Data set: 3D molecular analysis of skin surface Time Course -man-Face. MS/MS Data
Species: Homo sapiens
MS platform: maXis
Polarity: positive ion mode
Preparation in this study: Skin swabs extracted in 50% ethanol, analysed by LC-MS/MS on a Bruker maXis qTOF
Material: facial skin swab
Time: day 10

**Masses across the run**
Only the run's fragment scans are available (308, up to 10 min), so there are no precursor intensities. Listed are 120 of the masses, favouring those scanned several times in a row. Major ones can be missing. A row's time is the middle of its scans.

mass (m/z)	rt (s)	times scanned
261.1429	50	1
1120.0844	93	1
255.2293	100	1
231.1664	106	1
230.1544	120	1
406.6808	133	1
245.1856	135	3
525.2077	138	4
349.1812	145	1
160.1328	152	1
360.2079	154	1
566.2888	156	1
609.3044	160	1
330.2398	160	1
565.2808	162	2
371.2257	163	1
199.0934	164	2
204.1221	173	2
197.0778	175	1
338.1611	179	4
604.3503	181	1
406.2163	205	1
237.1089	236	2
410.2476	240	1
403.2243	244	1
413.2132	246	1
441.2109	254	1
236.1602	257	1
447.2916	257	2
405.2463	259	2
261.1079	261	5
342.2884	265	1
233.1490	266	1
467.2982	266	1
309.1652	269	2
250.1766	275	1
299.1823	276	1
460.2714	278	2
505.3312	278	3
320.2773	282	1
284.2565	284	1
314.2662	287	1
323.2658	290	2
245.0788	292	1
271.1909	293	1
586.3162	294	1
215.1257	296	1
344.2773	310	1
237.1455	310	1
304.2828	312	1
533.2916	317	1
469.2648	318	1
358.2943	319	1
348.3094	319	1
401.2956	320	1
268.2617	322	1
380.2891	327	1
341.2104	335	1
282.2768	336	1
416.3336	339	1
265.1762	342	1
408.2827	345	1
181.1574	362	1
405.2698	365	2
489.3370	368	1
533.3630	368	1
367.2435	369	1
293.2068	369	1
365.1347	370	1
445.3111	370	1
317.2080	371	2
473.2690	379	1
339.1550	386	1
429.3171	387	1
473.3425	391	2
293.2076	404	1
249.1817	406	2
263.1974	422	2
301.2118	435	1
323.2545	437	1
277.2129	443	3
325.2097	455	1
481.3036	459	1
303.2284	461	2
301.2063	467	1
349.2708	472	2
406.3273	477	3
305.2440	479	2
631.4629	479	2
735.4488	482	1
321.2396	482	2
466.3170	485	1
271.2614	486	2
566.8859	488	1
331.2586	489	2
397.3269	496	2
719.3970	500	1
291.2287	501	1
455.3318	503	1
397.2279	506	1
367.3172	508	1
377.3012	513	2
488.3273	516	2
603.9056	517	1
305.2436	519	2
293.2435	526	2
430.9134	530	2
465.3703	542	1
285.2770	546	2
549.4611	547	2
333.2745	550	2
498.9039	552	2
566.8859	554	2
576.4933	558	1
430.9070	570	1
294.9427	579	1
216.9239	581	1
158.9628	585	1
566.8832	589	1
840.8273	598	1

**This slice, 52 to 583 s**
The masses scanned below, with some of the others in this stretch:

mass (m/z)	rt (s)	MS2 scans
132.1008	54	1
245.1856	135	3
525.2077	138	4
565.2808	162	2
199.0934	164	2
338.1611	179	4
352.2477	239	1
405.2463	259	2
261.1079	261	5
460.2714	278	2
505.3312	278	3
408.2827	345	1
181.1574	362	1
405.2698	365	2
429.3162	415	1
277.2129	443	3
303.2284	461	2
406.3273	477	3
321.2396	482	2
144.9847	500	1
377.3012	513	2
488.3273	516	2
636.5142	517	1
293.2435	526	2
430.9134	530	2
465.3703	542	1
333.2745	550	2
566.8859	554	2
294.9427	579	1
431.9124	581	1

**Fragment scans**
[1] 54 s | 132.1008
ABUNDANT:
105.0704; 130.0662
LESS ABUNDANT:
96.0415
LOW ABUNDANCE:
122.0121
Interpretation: Best ion formula, uncertain: C6H14NO2+. Much of the strong signal is not assigned to this ion.

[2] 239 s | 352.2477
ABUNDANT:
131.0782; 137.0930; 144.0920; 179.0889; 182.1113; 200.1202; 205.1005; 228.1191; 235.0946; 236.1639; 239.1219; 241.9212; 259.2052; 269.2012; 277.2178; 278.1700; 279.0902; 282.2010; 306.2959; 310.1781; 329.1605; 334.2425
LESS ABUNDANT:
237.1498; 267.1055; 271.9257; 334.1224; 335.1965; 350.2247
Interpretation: Best ion formula, uncertain: C20H34NO4+. Much of the strong signal is not assigned to this ion.

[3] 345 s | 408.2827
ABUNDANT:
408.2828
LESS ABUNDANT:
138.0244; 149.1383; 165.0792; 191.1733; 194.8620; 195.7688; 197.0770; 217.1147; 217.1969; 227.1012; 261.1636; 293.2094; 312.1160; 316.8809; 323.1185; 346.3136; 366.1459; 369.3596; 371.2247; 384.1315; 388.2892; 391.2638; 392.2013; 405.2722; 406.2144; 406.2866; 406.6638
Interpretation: Best ion formula, uncertain: C20H39N3NaO4+. This ion alone may not settle the call. Much of the strong signal is not assigned to this ion.

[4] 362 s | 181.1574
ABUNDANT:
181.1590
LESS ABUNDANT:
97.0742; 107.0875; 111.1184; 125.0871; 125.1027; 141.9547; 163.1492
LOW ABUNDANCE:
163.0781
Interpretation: Best ion formula, uncertain: C12H21O+. This scan alone may not settle the call.

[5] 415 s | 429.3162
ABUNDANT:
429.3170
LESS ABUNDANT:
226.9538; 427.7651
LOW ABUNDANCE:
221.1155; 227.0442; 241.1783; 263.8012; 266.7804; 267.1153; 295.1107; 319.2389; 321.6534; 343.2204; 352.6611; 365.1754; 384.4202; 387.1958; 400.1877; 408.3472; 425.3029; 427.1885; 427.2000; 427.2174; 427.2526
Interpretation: Best ion formula, uncertain: C22H46NaO6+. This ion alone may not settle the call.

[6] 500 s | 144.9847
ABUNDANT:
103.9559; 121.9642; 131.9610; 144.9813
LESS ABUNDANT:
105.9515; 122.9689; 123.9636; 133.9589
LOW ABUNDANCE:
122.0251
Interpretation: Reads as inorganic or metal-containing ion. (p = 0.80)

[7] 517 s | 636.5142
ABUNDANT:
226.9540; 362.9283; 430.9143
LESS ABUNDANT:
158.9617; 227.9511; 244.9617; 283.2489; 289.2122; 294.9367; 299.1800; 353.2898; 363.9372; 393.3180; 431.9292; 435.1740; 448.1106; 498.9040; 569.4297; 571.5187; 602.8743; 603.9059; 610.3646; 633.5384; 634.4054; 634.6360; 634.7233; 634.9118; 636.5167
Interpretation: Reads as inorganic or metal-containing ion. (p = 0.65)

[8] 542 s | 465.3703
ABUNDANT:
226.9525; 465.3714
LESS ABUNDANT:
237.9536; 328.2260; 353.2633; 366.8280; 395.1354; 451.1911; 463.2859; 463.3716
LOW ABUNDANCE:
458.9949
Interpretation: Best ion formula, uncertain: C30H50NaO2+. Much of the strong signal is not assigned to this ion.

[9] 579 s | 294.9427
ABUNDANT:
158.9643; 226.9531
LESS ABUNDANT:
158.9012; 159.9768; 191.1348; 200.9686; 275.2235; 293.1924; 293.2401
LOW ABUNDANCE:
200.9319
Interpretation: Reads as inorganic or metal-containing ion. (p = 0.65)

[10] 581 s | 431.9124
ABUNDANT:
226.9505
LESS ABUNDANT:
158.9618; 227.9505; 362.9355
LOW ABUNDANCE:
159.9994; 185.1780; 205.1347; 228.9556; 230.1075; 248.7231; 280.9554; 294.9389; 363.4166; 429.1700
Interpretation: Reads as inorganic or metal-containing ion. (p = 0.80)

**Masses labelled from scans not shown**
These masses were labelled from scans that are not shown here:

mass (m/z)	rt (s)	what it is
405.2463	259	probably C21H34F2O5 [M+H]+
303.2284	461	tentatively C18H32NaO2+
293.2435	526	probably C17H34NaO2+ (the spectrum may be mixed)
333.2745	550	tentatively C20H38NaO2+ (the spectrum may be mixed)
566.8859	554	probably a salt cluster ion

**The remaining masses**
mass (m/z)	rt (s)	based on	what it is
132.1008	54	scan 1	tentatively C6H14NO2+ (the spectrum may be mixed)
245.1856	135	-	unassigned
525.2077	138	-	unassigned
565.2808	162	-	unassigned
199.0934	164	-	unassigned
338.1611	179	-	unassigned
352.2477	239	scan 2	tentatively C20H34NO4+ (the spectrum may be mixed)
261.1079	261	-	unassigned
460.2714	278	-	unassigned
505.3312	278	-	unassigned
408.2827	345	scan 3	tentatively C20H39N3NaO4+ (the spectrum may be mixed)
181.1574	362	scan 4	tentatively C12H21O+
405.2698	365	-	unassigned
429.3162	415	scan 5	tentatively C22H46NaO6+
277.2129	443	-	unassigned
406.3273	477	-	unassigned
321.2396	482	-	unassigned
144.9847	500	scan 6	probably an inorganic or metal-containing ion
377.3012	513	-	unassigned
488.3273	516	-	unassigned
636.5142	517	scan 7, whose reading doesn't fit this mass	unassigned
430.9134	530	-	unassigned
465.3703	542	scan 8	tentatively C30H50NaO2+ (the spectrum may be mixed)
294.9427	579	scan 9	probably an inorganic or metal-containing ion
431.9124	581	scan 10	probably an inorganic or metal-containing ion